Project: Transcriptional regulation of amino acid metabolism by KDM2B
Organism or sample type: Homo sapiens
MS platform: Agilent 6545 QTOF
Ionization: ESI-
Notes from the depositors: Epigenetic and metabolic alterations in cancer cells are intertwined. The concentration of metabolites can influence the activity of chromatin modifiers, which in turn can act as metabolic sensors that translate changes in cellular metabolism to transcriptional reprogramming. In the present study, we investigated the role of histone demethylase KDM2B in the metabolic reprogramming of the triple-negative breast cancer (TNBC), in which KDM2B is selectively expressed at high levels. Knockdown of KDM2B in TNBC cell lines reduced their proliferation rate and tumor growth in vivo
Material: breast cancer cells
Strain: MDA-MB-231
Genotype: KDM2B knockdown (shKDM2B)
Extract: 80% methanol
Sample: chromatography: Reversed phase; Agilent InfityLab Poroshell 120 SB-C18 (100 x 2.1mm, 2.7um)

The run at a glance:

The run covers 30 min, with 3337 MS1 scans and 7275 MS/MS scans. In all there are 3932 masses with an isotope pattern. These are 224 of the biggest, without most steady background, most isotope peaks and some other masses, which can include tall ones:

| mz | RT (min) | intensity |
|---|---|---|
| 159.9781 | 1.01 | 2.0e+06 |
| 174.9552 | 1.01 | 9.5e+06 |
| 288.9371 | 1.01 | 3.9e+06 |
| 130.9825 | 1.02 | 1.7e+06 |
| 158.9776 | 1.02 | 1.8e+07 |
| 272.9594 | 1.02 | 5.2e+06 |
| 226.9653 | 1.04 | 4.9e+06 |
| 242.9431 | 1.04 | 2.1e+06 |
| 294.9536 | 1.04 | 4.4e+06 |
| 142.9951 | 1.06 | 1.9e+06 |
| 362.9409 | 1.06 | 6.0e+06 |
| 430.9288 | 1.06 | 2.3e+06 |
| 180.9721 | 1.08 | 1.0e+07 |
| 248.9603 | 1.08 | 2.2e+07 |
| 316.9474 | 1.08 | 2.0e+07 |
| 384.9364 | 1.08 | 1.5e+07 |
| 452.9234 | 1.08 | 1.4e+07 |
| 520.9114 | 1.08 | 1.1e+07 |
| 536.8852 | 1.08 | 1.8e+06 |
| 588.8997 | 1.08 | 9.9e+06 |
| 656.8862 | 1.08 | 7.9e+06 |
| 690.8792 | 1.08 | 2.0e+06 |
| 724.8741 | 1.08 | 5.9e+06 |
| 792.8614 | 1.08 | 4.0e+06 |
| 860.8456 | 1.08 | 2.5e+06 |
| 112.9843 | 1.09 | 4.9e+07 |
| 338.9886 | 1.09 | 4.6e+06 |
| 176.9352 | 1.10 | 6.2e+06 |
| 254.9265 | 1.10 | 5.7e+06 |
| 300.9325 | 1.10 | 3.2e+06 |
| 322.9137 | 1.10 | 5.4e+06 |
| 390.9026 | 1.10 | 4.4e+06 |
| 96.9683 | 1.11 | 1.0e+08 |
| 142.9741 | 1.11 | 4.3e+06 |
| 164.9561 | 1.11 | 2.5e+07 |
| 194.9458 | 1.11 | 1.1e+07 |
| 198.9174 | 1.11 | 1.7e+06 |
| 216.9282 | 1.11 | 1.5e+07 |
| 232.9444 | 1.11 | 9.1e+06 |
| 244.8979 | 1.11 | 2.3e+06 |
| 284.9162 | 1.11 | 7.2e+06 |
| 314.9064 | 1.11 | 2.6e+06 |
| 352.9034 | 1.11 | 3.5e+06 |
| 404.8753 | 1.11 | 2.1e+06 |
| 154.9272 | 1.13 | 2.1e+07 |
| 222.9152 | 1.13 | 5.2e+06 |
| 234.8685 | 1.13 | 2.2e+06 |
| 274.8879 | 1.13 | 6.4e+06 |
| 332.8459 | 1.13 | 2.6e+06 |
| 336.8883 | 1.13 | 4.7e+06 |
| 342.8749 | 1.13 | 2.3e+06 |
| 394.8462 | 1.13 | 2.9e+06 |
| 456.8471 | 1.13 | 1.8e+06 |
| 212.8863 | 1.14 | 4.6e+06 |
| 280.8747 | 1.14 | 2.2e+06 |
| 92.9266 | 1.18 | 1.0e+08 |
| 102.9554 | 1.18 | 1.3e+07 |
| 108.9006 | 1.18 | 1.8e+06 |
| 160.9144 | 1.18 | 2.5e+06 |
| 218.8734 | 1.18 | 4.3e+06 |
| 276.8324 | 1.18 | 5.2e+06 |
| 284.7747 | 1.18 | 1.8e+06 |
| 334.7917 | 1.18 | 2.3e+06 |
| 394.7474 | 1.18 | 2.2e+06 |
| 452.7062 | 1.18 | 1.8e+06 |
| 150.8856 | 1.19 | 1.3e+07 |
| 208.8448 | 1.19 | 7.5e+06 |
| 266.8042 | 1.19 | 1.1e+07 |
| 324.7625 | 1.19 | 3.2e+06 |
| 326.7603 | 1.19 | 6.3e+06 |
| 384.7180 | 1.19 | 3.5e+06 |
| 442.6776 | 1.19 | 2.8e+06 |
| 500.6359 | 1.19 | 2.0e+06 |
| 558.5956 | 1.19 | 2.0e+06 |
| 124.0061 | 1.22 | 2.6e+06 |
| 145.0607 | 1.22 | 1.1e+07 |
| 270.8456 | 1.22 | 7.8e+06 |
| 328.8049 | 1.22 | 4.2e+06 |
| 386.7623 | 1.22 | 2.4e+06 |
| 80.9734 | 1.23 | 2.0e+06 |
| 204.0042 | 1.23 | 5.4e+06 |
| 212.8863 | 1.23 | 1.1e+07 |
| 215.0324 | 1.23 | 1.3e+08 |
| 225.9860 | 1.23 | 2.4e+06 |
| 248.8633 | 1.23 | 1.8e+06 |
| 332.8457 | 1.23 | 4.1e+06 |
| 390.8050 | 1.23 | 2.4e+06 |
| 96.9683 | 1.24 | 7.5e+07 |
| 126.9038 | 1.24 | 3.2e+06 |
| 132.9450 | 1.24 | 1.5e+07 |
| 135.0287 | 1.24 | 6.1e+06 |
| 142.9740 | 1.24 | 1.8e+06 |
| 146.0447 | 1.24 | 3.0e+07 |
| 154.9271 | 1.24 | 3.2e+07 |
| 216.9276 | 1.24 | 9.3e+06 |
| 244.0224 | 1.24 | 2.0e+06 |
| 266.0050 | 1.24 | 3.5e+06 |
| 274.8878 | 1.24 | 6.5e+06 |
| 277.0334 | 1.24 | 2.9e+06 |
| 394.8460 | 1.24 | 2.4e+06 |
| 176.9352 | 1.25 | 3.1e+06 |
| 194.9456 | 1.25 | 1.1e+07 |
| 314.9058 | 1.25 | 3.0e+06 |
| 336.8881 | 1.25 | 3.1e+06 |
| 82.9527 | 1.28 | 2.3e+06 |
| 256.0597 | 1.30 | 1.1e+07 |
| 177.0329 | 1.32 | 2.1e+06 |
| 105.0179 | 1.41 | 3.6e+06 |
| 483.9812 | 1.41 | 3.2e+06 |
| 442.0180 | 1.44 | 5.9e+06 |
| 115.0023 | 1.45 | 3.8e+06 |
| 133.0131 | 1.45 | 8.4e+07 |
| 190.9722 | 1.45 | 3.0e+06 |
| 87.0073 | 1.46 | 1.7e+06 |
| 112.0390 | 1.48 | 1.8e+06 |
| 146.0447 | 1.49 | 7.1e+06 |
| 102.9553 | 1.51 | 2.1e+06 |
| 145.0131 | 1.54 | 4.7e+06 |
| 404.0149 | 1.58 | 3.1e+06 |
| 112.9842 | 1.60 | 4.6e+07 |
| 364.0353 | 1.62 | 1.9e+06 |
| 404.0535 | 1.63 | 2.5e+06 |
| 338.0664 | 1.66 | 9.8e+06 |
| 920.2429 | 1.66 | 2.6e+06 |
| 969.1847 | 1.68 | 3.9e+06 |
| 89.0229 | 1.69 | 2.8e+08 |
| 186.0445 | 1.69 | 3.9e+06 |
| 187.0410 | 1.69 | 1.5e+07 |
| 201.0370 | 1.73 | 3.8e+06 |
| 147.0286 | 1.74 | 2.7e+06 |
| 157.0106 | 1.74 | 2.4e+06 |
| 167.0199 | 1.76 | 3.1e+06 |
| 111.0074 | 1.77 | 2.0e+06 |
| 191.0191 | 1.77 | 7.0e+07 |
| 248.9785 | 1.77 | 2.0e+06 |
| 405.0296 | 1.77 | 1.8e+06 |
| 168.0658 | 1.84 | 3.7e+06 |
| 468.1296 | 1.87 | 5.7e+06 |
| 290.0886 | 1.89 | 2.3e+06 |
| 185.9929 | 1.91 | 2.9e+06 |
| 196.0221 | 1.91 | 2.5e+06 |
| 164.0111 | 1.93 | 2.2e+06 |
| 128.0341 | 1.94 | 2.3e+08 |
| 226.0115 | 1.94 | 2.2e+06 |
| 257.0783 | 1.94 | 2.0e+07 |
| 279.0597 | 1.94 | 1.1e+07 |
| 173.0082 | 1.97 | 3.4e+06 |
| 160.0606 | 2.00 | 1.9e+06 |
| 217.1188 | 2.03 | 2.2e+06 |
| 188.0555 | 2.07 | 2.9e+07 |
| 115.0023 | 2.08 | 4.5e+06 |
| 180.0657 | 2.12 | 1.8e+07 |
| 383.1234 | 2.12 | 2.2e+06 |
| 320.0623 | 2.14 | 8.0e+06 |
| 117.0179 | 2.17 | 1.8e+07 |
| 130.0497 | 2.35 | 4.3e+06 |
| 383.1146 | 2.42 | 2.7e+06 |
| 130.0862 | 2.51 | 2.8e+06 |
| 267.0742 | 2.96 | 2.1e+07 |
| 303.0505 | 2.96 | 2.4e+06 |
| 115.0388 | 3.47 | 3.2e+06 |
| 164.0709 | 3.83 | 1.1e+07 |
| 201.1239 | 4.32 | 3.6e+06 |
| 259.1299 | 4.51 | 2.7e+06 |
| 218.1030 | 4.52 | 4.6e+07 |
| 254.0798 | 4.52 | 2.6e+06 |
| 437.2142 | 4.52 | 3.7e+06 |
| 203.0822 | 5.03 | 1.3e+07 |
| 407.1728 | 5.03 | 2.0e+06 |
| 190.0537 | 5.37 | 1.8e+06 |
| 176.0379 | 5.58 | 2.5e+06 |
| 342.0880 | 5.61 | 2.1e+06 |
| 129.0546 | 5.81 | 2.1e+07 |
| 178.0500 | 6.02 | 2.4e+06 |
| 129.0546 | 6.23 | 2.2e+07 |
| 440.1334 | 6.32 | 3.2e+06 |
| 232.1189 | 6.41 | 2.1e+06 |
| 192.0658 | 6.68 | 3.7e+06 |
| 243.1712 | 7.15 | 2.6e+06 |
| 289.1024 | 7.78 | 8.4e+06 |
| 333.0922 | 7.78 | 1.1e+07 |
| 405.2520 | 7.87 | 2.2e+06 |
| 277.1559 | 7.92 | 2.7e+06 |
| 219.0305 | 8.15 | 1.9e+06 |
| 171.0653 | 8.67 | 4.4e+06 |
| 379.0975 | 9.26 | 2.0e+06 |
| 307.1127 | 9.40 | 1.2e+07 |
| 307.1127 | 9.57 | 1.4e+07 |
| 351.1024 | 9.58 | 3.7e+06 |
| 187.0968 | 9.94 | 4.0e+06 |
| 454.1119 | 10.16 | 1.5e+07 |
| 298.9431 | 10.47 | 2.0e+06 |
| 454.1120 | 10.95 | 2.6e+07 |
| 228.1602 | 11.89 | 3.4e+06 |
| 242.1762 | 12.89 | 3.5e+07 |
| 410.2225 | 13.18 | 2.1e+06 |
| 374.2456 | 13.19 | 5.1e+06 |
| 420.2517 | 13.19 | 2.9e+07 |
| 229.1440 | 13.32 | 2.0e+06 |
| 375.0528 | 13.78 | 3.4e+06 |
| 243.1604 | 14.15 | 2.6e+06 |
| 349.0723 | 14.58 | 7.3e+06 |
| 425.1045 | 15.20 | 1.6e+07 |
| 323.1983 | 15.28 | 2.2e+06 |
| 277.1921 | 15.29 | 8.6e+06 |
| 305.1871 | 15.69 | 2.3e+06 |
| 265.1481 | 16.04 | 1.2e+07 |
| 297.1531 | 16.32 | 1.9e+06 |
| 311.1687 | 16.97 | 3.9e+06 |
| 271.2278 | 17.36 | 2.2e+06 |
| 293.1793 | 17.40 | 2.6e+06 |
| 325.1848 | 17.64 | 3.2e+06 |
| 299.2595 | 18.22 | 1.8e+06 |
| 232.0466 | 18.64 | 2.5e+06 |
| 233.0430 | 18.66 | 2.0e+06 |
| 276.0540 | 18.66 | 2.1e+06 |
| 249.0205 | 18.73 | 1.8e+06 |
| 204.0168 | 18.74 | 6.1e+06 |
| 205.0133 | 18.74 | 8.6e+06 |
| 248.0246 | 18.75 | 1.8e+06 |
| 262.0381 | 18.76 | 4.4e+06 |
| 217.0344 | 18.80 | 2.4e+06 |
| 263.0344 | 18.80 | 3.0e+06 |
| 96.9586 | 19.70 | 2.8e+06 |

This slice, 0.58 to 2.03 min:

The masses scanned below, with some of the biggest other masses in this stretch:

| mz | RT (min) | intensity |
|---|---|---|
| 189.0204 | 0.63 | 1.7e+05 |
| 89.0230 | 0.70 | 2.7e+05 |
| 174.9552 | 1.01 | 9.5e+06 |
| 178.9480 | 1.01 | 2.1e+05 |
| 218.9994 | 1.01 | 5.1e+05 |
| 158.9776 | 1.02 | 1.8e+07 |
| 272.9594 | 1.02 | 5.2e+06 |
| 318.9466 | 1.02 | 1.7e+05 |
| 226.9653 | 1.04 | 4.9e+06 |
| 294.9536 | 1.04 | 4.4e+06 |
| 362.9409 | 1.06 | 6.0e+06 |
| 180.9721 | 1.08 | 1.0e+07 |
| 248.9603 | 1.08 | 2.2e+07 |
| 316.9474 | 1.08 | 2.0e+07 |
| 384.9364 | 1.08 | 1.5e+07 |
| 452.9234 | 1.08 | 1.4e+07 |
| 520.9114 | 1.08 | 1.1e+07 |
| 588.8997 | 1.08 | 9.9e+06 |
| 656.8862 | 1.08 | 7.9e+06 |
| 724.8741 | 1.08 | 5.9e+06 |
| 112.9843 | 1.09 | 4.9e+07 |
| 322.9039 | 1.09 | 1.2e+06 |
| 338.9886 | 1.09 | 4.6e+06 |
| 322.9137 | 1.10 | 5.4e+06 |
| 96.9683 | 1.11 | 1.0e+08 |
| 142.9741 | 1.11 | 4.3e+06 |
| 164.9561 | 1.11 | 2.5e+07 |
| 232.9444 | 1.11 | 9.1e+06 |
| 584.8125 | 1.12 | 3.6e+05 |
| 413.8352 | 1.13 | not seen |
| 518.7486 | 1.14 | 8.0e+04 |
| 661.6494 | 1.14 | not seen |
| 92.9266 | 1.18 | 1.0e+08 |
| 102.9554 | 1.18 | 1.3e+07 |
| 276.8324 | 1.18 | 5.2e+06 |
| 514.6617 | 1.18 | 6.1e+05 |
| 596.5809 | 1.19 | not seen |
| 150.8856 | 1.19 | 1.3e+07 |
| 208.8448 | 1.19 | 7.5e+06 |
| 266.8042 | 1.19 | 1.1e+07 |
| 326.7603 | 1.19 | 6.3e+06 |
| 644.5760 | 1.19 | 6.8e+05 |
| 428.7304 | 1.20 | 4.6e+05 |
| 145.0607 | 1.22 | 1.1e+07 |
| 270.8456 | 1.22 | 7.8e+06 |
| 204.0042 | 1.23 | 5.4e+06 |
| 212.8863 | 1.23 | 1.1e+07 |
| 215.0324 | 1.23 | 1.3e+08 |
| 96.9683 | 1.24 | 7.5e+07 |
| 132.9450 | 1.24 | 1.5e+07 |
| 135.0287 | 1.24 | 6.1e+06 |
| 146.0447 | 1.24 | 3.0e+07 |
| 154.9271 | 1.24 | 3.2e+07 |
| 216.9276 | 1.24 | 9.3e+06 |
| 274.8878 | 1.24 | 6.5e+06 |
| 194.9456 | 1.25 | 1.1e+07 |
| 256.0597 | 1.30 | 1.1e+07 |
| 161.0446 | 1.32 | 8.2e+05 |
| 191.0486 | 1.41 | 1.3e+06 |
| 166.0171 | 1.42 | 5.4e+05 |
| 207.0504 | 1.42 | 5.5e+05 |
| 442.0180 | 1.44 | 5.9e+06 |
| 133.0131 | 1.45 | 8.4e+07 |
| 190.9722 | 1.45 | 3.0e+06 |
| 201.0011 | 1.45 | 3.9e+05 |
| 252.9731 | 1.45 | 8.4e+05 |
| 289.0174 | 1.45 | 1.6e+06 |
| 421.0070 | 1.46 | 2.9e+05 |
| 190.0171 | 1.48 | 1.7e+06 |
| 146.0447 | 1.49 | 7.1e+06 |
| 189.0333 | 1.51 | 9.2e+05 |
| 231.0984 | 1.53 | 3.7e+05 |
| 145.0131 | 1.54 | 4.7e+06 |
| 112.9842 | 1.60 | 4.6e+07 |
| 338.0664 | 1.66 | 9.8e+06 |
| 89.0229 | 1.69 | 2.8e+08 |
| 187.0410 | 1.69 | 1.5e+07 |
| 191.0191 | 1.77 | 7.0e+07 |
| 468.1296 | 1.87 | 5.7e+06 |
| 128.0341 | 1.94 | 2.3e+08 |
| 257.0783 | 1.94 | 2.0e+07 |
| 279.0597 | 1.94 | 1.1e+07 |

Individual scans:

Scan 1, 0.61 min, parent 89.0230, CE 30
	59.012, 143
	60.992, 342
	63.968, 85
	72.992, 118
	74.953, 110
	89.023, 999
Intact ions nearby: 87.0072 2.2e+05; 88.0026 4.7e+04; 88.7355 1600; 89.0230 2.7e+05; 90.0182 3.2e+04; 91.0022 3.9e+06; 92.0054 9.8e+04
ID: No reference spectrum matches. Formula: undetermined. Precursor loses C2H4 to 60.992, CH2O to 59.012.

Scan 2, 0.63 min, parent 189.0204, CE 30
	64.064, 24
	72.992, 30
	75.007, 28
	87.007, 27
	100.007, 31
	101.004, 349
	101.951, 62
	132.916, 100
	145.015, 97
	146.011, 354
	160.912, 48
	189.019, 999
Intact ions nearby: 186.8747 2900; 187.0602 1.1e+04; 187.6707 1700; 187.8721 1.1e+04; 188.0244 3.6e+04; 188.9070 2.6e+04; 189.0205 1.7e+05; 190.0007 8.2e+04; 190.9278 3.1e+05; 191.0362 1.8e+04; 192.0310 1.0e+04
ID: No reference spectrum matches. Formula: undetermined.

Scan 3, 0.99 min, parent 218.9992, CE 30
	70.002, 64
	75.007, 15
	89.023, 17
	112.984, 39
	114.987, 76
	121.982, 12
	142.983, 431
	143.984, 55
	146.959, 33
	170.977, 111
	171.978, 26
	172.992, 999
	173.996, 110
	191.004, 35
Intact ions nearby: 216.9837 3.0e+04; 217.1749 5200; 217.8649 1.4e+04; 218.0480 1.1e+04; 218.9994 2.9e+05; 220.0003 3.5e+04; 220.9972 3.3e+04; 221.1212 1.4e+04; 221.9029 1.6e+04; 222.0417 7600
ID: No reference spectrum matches. Formula candidates: C6H8N2O3PS- 0.09. Precursor loses CH2O2 to 172.992.

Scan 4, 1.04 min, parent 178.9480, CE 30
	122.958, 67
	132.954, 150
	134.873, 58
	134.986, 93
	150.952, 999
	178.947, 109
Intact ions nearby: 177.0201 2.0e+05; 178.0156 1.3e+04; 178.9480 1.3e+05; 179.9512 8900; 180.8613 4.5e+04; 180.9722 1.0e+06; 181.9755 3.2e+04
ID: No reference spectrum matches. Formula candidates: C4H3O4S2- 0.17. Precursor loses CO to 150.952.

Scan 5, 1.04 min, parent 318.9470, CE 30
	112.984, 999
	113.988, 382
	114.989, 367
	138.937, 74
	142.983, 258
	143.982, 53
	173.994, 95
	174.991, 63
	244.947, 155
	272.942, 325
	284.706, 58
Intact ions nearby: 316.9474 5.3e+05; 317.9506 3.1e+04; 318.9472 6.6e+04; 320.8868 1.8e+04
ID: Likely inorganic or metal-containing ion. Confidence 0.80.

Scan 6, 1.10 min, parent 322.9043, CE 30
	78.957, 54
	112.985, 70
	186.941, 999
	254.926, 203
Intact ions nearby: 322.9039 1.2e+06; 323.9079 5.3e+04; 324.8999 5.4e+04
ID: Likely inorganic or metal-containing ion. Confidence 0.80.

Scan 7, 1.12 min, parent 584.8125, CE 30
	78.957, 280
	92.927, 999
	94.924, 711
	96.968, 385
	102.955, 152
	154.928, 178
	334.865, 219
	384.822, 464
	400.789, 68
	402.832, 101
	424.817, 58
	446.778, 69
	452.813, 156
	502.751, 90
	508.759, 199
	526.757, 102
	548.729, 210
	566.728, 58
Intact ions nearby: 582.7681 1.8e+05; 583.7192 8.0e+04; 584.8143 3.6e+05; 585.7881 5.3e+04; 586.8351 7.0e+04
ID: Likely inorganic or metal-containing ion. Confidence 0.65.

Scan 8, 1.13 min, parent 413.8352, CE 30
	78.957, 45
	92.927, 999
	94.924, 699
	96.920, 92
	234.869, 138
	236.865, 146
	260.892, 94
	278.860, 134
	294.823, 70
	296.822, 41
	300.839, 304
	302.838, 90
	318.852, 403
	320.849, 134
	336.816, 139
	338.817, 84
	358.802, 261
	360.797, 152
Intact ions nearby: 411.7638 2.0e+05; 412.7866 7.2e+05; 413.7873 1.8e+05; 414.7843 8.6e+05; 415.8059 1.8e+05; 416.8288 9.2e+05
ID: Likely inorganic or metal-containing ion. Confidence 0.65.

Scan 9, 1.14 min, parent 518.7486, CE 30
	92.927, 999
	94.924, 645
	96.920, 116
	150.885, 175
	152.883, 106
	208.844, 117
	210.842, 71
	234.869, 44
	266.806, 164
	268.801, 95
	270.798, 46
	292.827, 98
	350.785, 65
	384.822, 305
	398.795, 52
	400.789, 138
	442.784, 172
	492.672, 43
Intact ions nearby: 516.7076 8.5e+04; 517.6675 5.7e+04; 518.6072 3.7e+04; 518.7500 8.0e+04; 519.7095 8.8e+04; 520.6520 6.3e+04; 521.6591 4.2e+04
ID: Likely inorganic or metal-containing ion. Confidence 0.65.

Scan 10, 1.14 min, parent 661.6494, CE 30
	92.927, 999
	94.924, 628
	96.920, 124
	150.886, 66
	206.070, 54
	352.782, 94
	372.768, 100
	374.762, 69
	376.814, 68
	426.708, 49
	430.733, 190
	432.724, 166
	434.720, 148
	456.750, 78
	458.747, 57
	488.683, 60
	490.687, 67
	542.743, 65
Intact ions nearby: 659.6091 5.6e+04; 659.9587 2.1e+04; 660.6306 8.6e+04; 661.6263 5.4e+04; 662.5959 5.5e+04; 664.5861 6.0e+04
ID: Likely inorganic or metal-containing ion. Confidence 0.65.

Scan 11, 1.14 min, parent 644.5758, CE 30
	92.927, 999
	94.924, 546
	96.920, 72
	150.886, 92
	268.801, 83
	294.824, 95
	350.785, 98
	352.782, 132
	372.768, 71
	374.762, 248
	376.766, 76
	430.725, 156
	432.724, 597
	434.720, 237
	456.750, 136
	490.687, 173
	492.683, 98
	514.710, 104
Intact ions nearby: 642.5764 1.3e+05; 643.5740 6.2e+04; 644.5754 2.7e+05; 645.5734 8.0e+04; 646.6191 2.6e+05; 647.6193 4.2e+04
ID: Likely inorganic or metal-containing ion. Confidence 0.80.

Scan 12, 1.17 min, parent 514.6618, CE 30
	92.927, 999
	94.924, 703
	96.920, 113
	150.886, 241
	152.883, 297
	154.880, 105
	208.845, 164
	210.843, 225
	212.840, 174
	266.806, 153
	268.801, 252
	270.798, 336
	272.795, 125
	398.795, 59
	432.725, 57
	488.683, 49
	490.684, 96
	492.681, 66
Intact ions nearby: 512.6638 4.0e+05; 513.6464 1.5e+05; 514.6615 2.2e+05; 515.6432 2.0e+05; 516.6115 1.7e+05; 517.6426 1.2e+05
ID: Likely inorganic or metal-containing ion. Confidence 0.80.

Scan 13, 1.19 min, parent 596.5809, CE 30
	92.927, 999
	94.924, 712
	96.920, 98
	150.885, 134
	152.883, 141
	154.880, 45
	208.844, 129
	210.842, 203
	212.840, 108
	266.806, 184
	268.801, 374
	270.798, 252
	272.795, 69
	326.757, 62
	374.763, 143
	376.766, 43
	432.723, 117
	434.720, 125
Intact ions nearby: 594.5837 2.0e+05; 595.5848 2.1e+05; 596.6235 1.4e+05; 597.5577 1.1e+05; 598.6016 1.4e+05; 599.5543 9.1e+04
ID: Likely inorganic or metal-containing ion. Confidence 0.65.

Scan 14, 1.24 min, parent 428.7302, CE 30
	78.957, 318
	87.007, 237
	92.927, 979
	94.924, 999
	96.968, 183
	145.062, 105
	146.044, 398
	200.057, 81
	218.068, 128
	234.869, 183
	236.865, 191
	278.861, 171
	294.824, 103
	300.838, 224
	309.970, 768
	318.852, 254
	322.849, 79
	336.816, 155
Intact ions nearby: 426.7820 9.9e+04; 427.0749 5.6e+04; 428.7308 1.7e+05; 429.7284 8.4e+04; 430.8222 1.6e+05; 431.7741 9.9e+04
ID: Likely inorganic or metal-containing ion. Confidence 0.65.

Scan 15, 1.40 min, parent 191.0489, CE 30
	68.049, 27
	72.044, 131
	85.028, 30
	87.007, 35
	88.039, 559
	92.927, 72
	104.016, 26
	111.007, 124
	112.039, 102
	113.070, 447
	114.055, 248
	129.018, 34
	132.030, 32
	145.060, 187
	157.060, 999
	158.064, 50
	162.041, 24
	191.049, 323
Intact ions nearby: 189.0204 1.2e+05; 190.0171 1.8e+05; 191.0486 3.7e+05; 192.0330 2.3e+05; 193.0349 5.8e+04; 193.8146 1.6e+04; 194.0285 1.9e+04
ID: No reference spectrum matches. Formula candidates: C6H11N2O3S- 0.78. If right, neutral C6H12N2O3S, [M-H]-. Assuming C6H11N2O3S-: assigned ions: 157.060 C6H9N2O3-, 145.060 C5H9N2O3-, 114.055 C5H8NO2-, 113.070 C5H9N2O-, 112.039 C5H6NO2-, 111.007 C5H3O3-, 88.039 C3H6NO2-, 72.044 C3H6NO-. Precursor loses H2S to 157.060.

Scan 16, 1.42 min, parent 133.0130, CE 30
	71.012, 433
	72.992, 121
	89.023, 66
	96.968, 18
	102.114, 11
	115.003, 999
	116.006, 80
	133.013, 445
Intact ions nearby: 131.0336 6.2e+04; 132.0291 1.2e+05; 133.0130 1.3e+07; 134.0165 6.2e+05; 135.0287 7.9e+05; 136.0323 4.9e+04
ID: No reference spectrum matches. Formula: undetermined. Precursor loses H2O to 115.003, C2H4O2 to 72.992.

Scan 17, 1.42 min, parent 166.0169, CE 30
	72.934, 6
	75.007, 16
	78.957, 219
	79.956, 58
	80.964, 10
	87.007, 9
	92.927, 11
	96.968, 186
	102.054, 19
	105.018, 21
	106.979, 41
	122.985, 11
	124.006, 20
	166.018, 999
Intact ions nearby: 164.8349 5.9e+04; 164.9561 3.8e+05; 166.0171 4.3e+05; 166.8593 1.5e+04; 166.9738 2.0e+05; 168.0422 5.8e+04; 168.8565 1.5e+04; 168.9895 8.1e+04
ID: Likely inorganic or metal-containing ion. Confidence 0.80.

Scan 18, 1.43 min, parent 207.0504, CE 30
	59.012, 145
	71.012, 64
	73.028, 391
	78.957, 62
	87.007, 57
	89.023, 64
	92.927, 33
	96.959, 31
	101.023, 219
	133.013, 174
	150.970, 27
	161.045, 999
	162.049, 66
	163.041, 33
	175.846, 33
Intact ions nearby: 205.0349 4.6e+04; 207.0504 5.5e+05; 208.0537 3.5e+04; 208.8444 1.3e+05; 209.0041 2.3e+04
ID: Tentative composition C7H11O7-. Confidence 0.90.
Peak formulas, by exact mass: 161.045 C6H9O5- loss of CH2O2; 133.013 C4H5O5- loss of C3H6O2; 101.023 C4H5O3- loss of C3H6O4; 89.023 C3H5O3- loss of C4H6O4; 87.007 C3H3O3- loss of C4H8O4; 73.028 C3H5O2- loss of C4H6O5; 59.012 C2H3O2- loss of C5H8O5

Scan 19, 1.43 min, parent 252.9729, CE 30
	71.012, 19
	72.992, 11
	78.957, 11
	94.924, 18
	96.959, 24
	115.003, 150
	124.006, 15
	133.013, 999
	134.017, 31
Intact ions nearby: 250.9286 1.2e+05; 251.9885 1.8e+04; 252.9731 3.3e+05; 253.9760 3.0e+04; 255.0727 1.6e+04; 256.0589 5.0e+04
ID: C4H7NaO9P-; most likely C4H9O9P as [M+Na-2H]-. No structure assigned. This ion alone may not settle the call. Confidence 0.80.
Peak formulas, by exact mass: 133.013 C4H5O5- loss of H2NaO4P; 115.003 C4H3O4-

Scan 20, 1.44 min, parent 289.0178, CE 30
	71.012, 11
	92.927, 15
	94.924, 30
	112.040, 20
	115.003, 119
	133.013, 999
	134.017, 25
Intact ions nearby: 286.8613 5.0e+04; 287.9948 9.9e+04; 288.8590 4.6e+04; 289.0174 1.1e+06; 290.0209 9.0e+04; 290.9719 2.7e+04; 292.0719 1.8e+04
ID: Tentative composition C10H9O10-. Confidence 0.56.
Peak formulas, by exact mass: 133.013 C4H5O5- loss of C6H4O5; 115.003 C4H3O4- loss of C6H6O6
Candidates for C10H10O10 [M-H]-, with the chance of each: O=CCC1(O)CC(=O)OC(C(=O)O)CC(=O)OOC1=O (0.10); 1,4,7,10,13-pentaoxacyclopentadecane-2,5,8,11,14-pentone, O=C1COC(=O)COC(=O)COC(=O)COC(=O)CO1 (0.04); none of these (0.86)

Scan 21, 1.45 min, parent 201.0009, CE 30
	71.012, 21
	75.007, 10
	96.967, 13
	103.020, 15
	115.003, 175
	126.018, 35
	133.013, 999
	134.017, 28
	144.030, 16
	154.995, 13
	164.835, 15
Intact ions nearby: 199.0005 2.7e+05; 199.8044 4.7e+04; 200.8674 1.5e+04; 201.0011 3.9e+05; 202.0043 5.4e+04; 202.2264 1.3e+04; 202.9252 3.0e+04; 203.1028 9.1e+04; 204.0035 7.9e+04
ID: C5H6NaO7-; most likely C4H6O5 as [M-H+HCOONa]-. No structure assigned. This ion alone may not settle the call. Confidence 0.73.
Peak formulas, by exact mass: 133.013 C4H5O5- loss of CHNaO2; 115.003 C4H3O4- loss of CH3NaO3

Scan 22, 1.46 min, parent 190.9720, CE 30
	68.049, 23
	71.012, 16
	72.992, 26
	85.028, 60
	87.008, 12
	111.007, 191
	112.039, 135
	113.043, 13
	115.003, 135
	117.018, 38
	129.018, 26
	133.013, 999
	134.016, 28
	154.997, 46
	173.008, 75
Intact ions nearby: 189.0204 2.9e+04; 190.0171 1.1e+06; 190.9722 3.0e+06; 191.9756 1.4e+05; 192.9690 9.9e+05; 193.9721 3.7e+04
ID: Tentative composition C3H5NaO6P-. This ion alone may not settle the call. Much of the strong signal is not assigned to this ion.

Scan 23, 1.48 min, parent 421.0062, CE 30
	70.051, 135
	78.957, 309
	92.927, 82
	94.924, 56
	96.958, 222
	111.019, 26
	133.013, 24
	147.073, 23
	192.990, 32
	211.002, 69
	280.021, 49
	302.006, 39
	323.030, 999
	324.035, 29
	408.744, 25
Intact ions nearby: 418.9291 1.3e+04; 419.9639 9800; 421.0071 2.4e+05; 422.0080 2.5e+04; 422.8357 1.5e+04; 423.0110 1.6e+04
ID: Tentative composition C9H15N2O13P2-. This ion alone may not settle the call.

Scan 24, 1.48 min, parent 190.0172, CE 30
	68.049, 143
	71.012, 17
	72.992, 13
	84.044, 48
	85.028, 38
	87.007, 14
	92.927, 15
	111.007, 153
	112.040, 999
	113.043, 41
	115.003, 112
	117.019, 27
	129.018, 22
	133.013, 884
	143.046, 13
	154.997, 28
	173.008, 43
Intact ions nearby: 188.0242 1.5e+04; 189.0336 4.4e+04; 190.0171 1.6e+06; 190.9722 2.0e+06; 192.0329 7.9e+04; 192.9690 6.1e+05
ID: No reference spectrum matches. Formula: undetermined.

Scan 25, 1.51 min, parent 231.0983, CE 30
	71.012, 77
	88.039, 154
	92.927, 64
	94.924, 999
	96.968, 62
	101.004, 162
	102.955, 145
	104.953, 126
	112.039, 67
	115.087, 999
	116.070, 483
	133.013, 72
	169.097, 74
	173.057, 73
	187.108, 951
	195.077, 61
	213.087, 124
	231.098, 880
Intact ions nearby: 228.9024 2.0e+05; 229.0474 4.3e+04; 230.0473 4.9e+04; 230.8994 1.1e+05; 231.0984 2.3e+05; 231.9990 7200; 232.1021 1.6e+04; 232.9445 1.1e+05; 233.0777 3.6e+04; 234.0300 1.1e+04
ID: [M-H]- of C9H16N2O5; a weak lead is H-val-asp-oh, CC(C)C(N)C(=O)NC(CC(=O)O)C(=O)O or something close to it. Confidence 0.64. Class: Carboxylic acids and derivatives.
Peak formulas, by exact mass: 231.098 C9H15N2O5- precursor; 213.087 C9H13N2O4- loss of H2O; 195.077 C9H11N2O3- loss of 2 H2O; 187.108 C8H15N2O3- loss of CO2; 169.097 C8H13N2O2- loss of CH2O3; 133.013 C4H5O5- loss of C5H10N2; 116.070 C5H10NO2- loss of C4H5NO3; 115.087 C5H11N2O- loss of C4H4O4; 112.039 C5H6NO2- loss of C4H9NO3; 88.039 C3H6NO2- loss of C6H9NO3

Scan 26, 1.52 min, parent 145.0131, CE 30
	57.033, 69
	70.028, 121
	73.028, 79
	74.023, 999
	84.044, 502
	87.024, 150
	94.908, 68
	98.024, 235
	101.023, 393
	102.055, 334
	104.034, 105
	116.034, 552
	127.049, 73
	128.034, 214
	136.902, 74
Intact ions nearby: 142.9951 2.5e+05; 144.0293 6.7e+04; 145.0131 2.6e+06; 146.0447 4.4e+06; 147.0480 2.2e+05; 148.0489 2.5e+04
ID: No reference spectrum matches. Formula: undetermined. Precursor loses CO2 to 101.023.

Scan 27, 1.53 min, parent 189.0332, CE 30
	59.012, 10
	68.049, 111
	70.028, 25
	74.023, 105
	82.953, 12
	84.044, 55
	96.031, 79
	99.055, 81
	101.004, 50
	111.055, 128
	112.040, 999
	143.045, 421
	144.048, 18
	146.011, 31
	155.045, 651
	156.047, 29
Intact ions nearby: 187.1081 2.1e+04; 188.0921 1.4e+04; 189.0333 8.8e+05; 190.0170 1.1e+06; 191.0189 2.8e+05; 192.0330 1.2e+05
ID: C6H9N2O3S-; most likely C6H10N2O3S as [M-H]-. No structure assigned. Confidence 0.89. Class: Carboxylic acids and derivatives. This scan alone may not settle the call.
Peak formulas, by exact mass: 155.045 C6H7N2O3- loss of H2S; 143.045 C5H7N2O3- loss of CH2S; 112.040 C5H6NO2- loss of CH3NOS; 111.055 C5H7N2O- loss of CH2O2S; 99.055 C4H7N2O- loss of C2H2O2S; 84.044 C4H6NO- loss of C2H3NO2S; 74.023 C2H4NO2- loss of C4H5NOS
Candidates for C6H10N2O3S [M-H]-, with the chance of each: 2-[[(4R)-1,3-thiazolidine-4-carbonyl]amino]acetic acid, O=C(O)CNC(=O)C1CSCN1 (in silico) (0.18); none of these (0.82)

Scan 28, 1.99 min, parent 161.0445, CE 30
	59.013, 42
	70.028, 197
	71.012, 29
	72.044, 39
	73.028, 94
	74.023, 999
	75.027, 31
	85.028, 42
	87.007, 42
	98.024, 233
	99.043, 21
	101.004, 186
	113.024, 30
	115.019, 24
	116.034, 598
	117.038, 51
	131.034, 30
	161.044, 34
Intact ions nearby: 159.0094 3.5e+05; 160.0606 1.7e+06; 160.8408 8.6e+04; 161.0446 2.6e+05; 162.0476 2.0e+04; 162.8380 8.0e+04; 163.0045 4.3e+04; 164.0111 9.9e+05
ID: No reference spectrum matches. Formula: undetermined.

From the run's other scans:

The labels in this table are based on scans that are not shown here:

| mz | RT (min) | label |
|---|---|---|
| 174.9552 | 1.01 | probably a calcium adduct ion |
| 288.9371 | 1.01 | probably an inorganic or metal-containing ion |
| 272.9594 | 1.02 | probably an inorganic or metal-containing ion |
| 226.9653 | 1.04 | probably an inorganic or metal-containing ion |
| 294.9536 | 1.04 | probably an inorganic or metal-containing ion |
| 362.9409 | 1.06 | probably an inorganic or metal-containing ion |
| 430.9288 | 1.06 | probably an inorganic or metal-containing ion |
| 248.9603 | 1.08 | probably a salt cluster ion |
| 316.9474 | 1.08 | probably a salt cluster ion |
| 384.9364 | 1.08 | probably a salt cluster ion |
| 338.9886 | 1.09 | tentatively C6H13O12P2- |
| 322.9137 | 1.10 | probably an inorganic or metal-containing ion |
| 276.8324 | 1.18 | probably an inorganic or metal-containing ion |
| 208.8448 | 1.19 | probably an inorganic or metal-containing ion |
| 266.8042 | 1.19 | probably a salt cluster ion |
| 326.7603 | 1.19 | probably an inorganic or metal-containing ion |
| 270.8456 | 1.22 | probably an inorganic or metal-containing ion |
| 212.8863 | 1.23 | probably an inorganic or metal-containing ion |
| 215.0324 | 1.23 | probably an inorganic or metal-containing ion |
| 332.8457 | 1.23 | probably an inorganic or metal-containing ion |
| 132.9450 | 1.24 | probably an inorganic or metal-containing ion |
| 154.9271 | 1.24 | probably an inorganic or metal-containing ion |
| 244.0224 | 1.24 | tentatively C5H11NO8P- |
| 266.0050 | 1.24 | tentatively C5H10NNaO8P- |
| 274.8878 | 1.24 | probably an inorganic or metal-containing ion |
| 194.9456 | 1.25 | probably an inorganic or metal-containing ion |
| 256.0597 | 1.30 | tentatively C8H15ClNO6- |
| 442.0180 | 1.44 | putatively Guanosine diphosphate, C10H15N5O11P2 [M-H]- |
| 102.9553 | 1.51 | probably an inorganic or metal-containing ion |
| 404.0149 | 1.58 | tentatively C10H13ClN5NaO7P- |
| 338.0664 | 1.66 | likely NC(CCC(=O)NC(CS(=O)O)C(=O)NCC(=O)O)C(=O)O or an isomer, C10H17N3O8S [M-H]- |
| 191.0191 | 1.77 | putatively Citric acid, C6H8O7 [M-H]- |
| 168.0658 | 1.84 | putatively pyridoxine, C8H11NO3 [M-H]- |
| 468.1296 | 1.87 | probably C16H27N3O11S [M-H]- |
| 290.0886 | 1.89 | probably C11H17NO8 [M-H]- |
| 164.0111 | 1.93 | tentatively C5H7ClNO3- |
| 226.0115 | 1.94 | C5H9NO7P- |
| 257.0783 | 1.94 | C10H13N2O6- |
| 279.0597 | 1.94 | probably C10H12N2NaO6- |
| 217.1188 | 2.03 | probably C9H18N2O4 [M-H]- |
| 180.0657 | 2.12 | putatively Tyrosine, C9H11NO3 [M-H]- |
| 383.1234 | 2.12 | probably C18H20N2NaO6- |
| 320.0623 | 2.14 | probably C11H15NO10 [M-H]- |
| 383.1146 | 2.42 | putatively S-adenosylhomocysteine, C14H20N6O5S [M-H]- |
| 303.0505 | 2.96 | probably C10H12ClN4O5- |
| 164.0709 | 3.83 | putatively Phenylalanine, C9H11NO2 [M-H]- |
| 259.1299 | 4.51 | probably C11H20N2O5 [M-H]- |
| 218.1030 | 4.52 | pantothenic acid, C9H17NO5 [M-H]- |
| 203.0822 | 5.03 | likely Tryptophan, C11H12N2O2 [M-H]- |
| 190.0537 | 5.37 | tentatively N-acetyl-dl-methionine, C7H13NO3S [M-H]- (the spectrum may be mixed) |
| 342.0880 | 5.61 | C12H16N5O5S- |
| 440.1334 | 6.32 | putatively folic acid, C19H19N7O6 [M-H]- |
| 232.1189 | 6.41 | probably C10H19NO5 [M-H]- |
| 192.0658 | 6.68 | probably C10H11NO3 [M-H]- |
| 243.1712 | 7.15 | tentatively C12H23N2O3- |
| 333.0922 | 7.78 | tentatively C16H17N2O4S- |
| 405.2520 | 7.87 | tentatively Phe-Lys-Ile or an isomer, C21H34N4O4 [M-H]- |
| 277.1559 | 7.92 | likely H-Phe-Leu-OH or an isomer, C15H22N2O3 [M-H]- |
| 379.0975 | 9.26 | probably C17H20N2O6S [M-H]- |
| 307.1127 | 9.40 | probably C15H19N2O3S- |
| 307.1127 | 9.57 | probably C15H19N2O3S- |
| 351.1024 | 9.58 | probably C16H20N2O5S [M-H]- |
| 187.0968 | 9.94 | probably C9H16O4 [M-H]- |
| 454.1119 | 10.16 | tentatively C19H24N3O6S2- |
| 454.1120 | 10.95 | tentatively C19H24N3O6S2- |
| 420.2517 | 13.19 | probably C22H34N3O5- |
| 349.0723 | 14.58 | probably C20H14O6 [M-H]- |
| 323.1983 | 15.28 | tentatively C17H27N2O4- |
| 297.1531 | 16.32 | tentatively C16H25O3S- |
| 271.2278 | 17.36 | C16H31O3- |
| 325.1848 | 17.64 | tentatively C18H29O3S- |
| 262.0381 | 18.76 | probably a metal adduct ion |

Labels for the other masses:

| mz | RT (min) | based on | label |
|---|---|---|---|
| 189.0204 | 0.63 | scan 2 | unassigned |
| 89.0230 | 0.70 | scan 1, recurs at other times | unassigned (perhaps background, or a peak's tail) |
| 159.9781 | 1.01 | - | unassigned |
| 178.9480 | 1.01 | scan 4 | unassigned |
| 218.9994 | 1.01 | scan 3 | unassigned |
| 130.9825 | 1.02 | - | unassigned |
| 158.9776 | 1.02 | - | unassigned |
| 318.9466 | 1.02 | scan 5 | probably an inorganic or metal-containing ion |
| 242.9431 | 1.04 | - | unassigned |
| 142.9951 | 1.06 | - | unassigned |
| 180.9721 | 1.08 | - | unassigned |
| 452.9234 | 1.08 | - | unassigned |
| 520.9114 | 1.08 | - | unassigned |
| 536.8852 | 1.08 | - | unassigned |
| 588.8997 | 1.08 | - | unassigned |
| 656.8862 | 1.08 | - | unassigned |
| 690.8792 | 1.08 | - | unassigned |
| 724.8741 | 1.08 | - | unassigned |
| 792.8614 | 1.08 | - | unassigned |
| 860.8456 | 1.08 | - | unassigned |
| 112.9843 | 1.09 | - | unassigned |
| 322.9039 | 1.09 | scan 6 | probably an inorganic or metal-containing ion |
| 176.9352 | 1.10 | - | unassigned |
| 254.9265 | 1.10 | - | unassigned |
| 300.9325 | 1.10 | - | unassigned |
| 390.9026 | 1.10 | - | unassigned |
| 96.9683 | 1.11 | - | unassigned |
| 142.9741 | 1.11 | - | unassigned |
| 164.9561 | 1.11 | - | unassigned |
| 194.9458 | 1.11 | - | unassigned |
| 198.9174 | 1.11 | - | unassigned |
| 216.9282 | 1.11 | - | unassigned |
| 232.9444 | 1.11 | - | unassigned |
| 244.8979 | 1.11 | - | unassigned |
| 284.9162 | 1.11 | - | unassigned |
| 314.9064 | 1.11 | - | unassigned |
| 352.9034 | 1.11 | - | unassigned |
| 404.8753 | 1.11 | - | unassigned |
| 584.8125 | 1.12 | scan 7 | probably an inorganic or metal-containing ion |
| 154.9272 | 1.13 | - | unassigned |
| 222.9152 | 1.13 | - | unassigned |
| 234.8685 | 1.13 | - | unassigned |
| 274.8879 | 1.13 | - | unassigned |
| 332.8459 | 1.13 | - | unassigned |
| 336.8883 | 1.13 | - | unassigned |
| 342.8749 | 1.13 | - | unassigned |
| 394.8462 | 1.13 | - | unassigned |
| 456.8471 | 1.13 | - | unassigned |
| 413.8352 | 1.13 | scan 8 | probably an inorganic or metal-containing ion (not in the survey scan, so doubtful) |
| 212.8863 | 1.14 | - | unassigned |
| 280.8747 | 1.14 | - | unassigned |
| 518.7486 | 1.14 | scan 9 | probably an inorganic or metal-containing ion |
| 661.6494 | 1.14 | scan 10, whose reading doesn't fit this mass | unassigned |
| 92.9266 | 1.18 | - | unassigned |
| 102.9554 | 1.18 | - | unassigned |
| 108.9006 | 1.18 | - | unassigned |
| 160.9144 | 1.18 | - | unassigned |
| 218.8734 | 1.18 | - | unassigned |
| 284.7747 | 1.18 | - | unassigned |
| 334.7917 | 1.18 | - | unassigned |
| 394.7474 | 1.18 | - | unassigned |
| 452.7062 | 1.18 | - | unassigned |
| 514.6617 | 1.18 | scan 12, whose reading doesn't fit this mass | unassigned |
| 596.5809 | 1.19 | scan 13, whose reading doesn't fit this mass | unassigned |
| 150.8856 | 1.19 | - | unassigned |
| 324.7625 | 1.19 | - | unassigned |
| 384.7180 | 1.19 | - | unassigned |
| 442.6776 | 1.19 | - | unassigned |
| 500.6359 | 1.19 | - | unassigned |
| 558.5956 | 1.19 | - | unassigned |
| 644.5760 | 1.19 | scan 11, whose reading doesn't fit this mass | unassigned |
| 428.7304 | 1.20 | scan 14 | probably an inorganic or metal-containing ion |
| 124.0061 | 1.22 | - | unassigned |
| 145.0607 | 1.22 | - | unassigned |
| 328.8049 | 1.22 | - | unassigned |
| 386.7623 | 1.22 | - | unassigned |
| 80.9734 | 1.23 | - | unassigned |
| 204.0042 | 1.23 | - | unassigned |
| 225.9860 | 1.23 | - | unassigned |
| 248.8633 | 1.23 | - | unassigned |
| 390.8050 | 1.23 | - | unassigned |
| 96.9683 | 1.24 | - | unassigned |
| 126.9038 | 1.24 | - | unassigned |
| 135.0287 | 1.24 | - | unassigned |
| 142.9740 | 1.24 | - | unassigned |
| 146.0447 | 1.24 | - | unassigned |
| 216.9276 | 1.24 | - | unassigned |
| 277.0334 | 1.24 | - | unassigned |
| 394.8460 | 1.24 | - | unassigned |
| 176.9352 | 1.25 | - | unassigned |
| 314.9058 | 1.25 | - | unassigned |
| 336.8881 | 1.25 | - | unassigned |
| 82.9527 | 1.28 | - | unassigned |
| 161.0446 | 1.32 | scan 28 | unassigned |
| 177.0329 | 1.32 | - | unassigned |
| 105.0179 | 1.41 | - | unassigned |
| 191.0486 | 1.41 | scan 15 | unassigned |
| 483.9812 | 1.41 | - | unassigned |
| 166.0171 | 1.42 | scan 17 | probably an inorganic or metal-containing ion |
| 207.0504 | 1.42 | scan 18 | tentatively C7H11O7- |
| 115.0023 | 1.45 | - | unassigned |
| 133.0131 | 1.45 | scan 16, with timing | probably [M-H]- of the molecule that gives 201.0011 (C4H6O5) |
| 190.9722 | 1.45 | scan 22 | tentatively C3H5NaO6P- (the spectrum may be mixed) |
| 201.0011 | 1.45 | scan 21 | probably C4H6O5 [M-H+HCOONa]- |
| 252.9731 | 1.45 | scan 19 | probably C4H9O9P [M+Na-2H]- |
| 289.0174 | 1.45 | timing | probably [2M+Na-2H]- of the molecule that gives 201.0011 (C4H6O5) |
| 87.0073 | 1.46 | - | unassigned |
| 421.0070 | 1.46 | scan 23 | tentatively C9H15N2O13P2- |
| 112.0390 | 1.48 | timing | probably an in-source fragment of the molecule that gives 189.0333 (C6H10N2O3S) |
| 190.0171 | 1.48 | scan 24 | unassigned |
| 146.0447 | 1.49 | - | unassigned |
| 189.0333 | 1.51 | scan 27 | probably C6H10N2O3S [M-H]- |
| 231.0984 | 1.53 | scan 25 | tentatively H-val-asp-oh or an isomer, C9H16N2O5 [M-H]- |
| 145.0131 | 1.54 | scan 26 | unassigned |
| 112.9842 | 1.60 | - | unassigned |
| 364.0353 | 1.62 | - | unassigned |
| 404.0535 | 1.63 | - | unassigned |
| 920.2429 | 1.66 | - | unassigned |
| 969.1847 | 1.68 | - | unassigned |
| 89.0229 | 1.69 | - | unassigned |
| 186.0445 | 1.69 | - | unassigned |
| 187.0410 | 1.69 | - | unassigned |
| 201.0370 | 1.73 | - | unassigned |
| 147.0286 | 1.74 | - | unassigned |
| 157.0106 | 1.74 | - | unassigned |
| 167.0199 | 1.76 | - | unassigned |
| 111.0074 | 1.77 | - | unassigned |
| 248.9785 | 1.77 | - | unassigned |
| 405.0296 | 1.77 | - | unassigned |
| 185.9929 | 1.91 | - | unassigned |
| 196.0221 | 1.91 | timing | probably [M-H+HCOONa]- of the molecule that gives 164.0111 (tentatively C5H7NO3) |
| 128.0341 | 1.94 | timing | probably [M-H]- of the molecule that gives 164.0111 (tentatively C5H7NO3) |
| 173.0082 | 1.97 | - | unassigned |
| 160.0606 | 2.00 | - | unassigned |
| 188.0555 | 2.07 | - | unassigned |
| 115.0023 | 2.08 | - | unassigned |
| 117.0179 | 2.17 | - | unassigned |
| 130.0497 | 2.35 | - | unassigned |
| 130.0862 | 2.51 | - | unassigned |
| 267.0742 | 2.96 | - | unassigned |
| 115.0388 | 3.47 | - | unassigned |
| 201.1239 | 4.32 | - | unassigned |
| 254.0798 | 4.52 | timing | probably [M+Cl]- of the molecule that gives 218.1030 (pantothenic acid) |
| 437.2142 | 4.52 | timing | probably [2M-H]- of the molecule that gives 218.1030 (pantothenic acid) |
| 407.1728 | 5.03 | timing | probably [2M-H]- of the molecule that gives 203.0822 (likely Tryptophan) |
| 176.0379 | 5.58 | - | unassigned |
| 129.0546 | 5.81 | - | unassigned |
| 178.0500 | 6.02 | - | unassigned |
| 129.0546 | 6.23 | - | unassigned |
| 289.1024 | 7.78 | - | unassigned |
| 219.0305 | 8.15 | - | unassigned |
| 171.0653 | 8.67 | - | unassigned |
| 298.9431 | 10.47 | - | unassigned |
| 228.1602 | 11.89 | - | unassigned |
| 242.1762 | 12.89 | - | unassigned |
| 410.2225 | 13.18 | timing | probably [M+Cl]- of the molecule that gives 420.2517 (C21H33N3O3) |
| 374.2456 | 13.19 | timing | probably [M-H]- of the molecule that gives 420.2517 (C21H33N3O3) |
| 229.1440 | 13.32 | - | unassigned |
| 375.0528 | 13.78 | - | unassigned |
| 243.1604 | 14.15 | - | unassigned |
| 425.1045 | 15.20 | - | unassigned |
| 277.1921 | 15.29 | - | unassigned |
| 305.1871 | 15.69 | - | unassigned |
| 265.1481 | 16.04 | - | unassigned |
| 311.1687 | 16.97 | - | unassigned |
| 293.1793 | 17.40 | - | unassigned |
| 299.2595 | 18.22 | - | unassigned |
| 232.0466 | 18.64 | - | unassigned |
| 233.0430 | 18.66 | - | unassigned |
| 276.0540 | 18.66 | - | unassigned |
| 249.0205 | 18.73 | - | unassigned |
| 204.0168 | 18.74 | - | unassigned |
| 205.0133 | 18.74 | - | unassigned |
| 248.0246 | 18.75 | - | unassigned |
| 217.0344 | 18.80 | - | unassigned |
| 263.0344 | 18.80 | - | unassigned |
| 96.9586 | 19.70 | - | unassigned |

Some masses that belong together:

- At 1.45 min, 3 masses probably come from one molecule, C4H6O5: 201.0011 [M-H+HCOONa]-, 133.0131 [M-H]- and 289.0174 [2M+Na-2H]-.
- At 1.51 min, 2 masses probably come from one molecule, C6H10N2O3S: 189.0333 [M-H]- and 112.0390 fragment.
- At 1.93 min, 3 masses probably come from one molecule, C5H7NO3: 164.0111 [M+Cl]-, 128.0341 [M-H]- and 196.0221 [M-H+HCOONa]-.
- At 4.52 min, 3 masses probably come from one molecule, pantothenic acid (C9H17NO5): 218.1030 [M-H]-, 254.0798 [M+Cl]- and 437.2142 [2M-H]-.
- At 5.03 min, 2 masses probably come from one molecule, likely Tryptophan (C11H12N2O2): 203.0822 [M-H]- and 407.1728 [2M-H]-.
- At 13.19 min, 3 masses probably come from one molecule, C21H33N3O3: 420.2517 [M+HCOO]-, 374.2456 [M-H]- and 410.2225 [M+Cl]-.